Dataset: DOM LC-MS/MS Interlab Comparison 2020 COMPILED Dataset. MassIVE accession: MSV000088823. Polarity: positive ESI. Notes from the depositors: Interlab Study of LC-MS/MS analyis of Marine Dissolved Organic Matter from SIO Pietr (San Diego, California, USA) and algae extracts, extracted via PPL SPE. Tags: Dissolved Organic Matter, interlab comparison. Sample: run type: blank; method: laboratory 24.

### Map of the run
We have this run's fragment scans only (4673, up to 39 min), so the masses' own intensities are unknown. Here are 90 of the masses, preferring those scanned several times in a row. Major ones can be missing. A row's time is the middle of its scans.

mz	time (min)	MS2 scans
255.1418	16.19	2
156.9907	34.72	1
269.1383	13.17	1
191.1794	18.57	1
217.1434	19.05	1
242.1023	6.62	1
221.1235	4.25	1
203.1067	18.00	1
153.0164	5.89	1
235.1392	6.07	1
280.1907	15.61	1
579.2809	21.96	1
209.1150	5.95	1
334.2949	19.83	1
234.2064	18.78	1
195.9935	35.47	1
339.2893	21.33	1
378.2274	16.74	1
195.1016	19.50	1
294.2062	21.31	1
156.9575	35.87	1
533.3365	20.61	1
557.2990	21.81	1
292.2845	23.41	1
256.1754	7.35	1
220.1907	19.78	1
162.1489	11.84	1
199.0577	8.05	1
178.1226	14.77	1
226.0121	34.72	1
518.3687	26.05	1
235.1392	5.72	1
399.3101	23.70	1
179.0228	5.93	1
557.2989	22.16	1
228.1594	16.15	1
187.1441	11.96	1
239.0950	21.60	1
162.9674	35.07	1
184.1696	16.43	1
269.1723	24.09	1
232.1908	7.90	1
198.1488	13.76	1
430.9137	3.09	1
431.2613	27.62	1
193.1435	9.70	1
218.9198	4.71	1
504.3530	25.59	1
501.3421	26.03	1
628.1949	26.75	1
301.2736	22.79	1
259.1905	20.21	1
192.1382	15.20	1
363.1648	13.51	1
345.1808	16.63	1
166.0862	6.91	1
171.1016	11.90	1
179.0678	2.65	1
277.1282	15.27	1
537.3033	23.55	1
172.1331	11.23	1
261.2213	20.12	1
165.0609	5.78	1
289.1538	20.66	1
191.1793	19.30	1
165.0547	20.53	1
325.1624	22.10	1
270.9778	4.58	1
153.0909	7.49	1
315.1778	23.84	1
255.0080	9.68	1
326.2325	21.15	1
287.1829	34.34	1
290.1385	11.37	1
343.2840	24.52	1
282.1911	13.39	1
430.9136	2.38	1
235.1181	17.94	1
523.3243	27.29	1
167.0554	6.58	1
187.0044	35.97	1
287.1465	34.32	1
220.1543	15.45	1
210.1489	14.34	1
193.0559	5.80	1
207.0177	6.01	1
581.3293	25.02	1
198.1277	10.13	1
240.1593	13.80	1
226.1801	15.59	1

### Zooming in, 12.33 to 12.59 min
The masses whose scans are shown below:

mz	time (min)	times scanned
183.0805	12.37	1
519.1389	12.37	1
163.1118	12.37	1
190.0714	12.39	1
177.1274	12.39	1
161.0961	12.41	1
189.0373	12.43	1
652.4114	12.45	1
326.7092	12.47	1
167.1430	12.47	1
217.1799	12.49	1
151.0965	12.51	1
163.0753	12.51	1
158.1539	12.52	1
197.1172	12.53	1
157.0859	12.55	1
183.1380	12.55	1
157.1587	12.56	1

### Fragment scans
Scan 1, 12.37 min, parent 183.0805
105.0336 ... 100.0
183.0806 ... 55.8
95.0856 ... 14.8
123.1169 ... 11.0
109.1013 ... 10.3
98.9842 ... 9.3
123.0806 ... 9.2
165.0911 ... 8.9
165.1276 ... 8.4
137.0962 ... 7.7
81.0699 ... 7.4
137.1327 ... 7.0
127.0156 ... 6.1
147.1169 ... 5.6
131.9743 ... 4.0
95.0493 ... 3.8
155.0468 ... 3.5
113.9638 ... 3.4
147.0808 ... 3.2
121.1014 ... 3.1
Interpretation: [M+H]+ of C13H10O; a weak lead is Benzophenone, O=C(c1ccccc1)c1ccccc1 or something close to it.
Peak formulas, by exact mass: 183.0806: C13H11O+ (precursor) | 105.0336: C7H5O+ (loss of C6H6)
Ranked candidates for C13H10O [M+H]+: Benzophenone, O=C(c1ccccc1)c1ccccc1, p=0.36 | other, p=0.64

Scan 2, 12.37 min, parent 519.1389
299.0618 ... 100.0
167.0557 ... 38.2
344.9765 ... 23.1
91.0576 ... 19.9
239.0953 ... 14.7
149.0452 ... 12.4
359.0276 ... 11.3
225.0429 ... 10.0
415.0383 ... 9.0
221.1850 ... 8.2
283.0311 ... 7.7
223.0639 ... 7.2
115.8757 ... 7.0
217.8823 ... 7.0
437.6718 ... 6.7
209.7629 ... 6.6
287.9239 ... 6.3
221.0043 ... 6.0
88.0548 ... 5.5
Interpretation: Likely siloxane background ion.

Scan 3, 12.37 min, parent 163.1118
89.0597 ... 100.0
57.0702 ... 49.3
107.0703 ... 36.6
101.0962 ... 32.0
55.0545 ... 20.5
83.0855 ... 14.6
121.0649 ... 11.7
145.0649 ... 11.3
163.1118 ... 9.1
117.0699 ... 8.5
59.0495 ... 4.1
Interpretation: Ion formula C11H15O+; adduct and structure open.

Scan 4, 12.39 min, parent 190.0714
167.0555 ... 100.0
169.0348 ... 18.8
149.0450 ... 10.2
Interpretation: Likely siloxane background ion.

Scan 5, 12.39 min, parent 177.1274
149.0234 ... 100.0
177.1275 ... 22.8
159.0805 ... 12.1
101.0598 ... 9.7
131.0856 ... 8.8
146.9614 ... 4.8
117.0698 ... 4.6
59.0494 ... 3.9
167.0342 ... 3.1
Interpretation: Ion formula C12H17O+; adduct and structure open. This scan alone may not settle the call. Some main peaks are unassigned, so the spectrum may be mixed.

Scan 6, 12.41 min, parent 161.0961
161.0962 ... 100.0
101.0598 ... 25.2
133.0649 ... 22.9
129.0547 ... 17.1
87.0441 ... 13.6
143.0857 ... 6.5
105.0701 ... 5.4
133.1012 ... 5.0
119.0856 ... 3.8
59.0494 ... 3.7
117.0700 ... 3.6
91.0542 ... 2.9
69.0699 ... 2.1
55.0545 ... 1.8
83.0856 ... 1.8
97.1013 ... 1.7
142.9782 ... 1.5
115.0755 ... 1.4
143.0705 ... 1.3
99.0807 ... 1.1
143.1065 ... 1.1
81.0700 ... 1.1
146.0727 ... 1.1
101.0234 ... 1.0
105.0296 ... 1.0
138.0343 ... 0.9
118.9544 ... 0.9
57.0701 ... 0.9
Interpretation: Ion formula C11H13O+; adduct and structure open.

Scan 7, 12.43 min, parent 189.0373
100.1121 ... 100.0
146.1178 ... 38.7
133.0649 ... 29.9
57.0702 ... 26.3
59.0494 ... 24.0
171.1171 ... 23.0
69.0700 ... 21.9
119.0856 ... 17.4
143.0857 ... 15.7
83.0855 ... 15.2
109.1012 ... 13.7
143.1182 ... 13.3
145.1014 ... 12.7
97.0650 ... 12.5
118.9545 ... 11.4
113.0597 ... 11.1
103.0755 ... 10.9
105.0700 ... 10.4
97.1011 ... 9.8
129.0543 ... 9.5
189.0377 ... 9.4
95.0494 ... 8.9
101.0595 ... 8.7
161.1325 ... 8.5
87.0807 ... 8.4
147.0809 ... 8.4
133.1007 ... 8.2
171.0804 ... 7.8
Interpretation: Fragments with one fitting formula: 129.0543 C6H9O3+, 101.0595 C5H9O2+, 59.0494 C3H7O+.

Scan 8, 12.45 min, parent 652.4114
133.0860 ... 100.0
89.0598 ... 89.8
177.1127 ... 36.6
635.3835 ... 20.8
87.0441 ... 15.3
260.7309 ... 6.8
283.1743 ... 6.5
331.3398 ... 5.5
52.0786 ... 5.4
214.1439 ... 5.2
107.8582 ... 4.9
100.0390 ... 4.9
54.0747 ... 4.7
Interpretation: [M+NH4]+ of C28H58O15, probably HO-PEG14-OH, OCCOCCOCCOCCOCCOCCOCCOCCOCCOCCOCCOCCOCCOCCO.
Peak formulas, by exact mass: 635.3835: C28H59O15+ (loss of NH3) | 283.1743: C12H27O7+ | 214.1439: C11H20NO3+ | 177.1127: C8H17O4+ | 133.0860: C6H13O3+ | 89.0598: C4H9O2+ | 87.0441: C4H7O2+
Ranked candidates for C28H58O15 [M+NH4]+: HO-PEG14-OH, OCCOCCOCCOCCOCCOCCOCCOCCOCCOCCOCCOCCOCCOCCO, p=0.83 | other, p=0.17

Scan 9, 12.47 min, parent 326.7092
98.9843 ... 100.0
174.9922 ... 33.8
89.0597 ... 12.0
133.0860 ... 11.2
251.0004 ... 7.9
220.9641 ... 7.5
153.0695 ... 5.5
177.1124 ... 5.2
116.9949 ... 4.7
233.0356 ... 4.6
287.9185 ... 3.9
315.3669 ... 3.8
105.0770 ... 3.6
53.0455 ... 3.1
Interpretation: Fragments with one fitting formula: 89.0597 C4H9O2+.

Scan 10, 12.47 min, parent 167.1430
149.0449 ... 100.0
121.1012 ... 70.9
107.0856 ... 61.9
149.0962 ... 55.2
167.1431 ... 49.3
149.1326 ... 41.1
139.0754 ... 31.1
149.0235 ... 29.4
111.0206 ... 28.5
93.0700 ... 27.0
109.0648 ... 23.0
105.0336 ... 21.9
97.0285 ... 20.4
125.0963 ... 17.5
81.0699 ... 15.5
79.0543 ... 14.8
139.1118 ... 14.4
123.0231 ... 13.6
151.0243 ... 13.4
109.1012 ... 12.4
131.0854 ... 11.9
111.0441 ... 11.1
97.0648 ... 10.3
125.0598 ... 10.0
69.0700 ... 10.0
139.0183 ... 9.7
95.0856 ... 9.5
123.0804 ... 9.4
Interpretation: Ion formula C11H19O+; adduct and structure open.

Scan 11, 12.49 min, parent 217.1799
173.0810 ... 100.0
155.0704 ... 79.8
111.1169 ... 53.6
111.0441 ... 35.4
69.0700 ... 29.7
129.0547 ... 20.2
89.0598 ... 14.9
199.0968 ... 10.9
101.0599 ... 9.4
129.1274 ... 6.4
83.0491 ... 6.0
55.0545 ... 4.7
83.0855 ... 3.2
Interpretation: C12H25O3+; most likely C12H24O3 as [M+H]+. No structure assigned.

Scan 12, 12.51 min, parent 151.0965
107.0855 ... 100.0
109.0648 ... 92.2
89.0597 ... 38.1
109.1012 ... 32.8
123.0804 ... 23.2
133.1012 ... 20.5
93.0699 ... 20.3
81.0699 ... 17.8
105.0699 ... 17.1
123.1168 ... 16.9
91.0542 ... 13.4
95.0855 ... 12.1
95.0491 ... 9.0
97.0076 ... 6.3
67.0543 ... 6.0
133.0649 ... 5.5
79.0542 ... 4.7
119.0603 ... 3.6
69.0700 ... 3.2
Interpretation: C6H15O4+; most likely C6H14O4 as [M+H]+. No structure assigned. Some main peaks are unassigned, so the spectrum may be mixed.

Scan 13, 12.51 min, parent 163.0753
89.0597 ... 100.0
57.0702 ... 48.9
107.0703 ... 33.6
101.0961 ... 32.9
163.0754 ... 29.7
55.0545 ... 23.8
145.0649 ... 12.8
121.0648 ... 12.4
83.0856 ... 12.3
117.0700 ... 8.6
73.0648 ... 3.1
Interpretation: Ion formula C10H11O2+; adduct and structure open.

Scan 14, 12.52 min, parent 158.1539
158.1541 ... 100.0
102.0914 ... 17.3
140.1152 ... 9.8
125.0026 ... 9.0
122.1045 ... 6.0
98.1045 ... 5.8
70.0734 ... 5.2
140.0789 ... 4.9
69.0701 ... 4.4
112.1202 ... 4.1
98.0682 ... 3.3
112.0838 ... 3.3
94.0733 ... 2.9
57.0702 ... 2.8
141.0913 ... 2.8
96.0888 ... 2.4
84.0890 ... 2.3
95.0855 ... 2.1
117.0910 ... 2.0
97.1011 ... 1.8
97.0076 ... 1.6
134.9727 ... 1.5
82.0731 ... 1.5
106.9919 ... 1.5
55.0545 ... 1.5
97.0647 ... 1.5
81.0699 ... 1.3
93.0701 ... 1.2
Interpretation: C9H20NO+; most likely C9H19NO as [M+H]+. No structure assigned.

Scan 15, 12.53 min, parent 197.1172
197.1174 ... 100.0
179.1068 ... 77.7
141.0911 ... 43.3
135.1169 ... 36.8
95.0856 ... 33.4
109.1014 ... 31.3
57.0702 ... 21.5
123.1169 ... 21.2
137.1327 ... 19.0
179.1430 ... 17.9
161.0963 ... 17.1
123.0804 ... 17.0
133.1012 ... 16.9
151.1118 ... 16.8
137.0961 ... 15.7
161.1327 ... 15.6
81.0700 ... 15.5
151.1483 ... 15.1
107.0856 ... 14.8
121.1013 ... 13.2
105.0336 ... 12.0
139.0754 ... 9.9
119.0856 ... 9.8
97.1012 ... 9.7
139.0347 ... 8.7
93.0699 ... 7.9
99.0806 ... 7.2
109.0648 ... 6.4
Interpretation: C11H17O3+; most likely C11H16O3 as [M+H]+. No structure assigned.
Peak formulas, by exact mass: 197.1174: C11H17O3+ (precursor) | 179.1068: C11H15O2+ (loss of H2O) | 161.0963: C11H13O+ (loss of 2 H2O) | 151.1118: C10H15O+ (loss of CH2O2) | 141.0911: C8H13O2+ (loss of C3H4O) | 139.0754: C8H11O2+ (loss of C3H6O) | 137.0961: C9H13O+ (loss of C2H4O2) | 135.1169: C10H15+ (loss of CH2O3) | 133.1012: C10H13+ (loss of CH2O2 + H2O) | 123.1169: C9H15+ (loss of C2H2O3) | 123.0804: C8H11O+ (loss of C3H6O2) | 121.1013: C9H13+ (loss of C2H4O3) | 119.0856: C9H11+ (loss of C2H6O3) | 109.1014: C8H13+ (loss of C3H4O3) | 109.0648: C7H9O+ (loss of C4H8O2) | 107.0856: C8H11+ (loss of C3H6O3) | 105.0336: C7H5O+ | 99.0806: C6H11O+ (loss of C5H6O2) | 97.1012: C7H13+ | 95.0856: C7H11+ | 93.0699: C7H9+ | 81.0700: C6H9+ | 57.0702: C4H9+
Ranked candidates for C11H16O3 [M+H]+: Loliolide, CC1(C)CC(O)CC2(C)OC(=O)C=C12, p=0.45 | CCCCC(=O)OC=CC=C(C)C=O (in silico), p=0.03 | other, p=0.52

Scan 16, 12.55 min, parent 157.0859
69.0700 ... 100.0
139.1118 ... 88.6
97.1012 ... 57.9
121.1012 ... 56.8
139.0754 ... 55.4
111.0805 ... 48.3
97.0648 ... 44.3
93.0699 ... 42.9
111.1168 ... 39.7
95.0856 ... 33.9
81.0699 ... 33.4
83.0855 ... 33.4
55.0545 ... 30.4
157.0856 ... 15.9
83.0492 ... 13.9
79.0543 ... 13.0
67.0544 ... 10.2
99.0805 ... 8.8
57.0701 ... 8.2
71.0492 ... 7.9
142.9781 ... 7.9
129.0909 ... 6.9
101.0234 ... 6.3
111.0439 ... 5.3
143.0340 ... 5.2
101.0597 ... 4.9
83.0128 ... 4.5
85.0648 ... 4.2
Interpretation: C8H13O3+; most likely C8H12O3 as [M+H]+. No structure assigned.
Peak formulas, by exact mass: 157.0856: C8H13O3+ (precursor) | 139.0754: C8H11O2+ (loss of H2O) | 129.0909: C7H13O2+ (loss of CO) | 111.0805: C7H11O+ (loss of CH2O2) | 111.0439: C6H7O2+ (loss of C2H6O) | 101.0597: C5H9O2+ (loss of C3H4O) | 101.0234: C4H5O3+ (loss of C4H8) | 99.0805: C6H11O+ (loss of C2H2O2) | 97.0648: C6H9O+ (loss of C2H4O2) | 95.0856: C7H11+ (loss of CH2O3) | 93.0699: C7H9+ (loss of CH2O2 + H2O) | 85.0648: C5H9O+ (loss of C3H4O2) | 83.0855: C6H11+ (loss of C2H2O3) | 83.0492: C5H7O+ (loss of C3H6O2) | 83.0128: C4H3O2+ (loss of C4H10O) | 81.0699: C6H9+ (loss of C2H4O3) | 79.0543: C6H7+ (loss of C2H6O3) | 71.0492: C4H7O+ (loss of C4H6O2) | 69.0700: C5H9+ (loss of C3H4O3) | 67.0544: C5H7+ (loss of C3H6O3) | 57.0701: C4H9+ | 55.0545: C4H7+

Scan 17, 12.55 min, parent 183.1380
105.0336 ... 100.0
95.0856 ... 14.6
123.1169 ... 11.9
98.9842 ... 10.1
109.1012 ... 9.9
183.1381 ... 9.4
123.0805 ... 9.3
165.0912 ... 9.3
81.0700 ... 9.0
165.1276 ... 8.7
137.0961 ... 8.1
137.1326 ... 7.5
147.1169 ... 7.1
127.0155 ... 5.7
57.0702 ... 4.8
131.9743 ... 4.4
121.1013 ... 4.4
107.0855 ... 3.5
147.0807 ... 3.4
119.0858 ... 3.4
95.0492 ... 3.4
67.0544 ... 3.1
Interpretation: C11H19O2+; most likely C11H18O2 as [M+H]+. No structure assigned. Some main peaks are unassigned, so the spectrum may be mixed.

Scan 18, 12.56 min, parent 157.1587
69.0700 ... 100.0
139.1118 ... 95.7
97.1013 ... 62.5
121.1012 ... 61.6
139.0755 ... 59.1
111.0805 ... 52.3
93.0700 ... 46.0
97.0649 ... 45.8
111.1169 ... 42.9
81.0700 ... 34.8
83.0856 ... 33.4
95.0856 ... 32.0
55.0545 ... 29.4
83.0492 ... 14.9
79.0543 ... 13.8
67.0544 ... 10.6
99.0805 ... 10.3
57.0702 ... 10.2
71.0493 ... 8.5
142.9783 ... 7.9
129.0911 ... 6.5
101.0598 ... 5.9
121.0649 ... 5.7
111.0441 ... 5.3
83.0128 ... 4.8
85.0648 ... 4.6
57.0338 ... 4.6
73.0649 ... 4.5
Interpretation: C10H21O+; most likely C10H20O as [M+H]+. No structure assigned.

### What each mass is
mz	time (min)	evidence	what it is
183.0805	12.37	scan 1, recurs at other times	tentatively Benzophenone or an isomer, C13H10O [M+H]+, usually a lab contaminant (perhaps background, or a peak's tail)
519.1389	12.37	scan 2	probably a siloxane background ion
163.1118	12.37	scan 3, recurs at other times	probably C11H15O+ (perhaps background, or a peak's tail)
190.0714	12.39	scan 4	probably a siloxane background ion
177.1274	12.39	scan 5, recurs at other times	probably C12H17O+ (the spectrum may be mixed) (perhaps background, or a peak's tail)
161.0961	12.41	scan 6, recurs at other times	probably C11H13O+ (perhaps background, or a peak's tail)
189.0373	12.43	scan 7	no label
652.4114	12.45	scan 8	likely HO-PEG14-OH, C28H58O15 [M+NH4]+, usually a lab contaminant
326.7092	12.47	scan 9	no label
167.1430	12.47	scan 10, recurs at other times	probably C11H19O+ (perhaps background, or a peak's tail)
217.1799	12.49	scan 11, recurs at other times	probably C12H24O3 [M+H]+ (perhaps background, or a peak's tail)
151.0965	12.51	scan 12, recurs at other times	probably C6H14O4 [M+H]+ (the spectrum may be mixed) (perhaps background, or a peak's tail)
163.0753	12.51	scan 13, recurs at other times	probably C10H11O2+ (perhaps background, or a peak's tail)
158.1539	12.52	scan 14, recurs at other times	probably C9H19NO [M+H]+ (perhaps background, or a peak's tail)
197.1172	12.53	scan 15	probably C11H16O3 [M+H]+
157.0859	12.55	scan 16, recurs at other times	probably C8H12O3 [M+H]+ (perhaps background, or a peak's tail)
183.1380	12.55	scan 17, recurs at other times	probably C11H18O2 [M+H]+ (the spectrum may be mixed) (perhaps background, or a peak's tail)
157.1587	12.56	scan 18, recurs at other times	probably C10H20O [M+H]+ (perhaps background, or a peak's tail)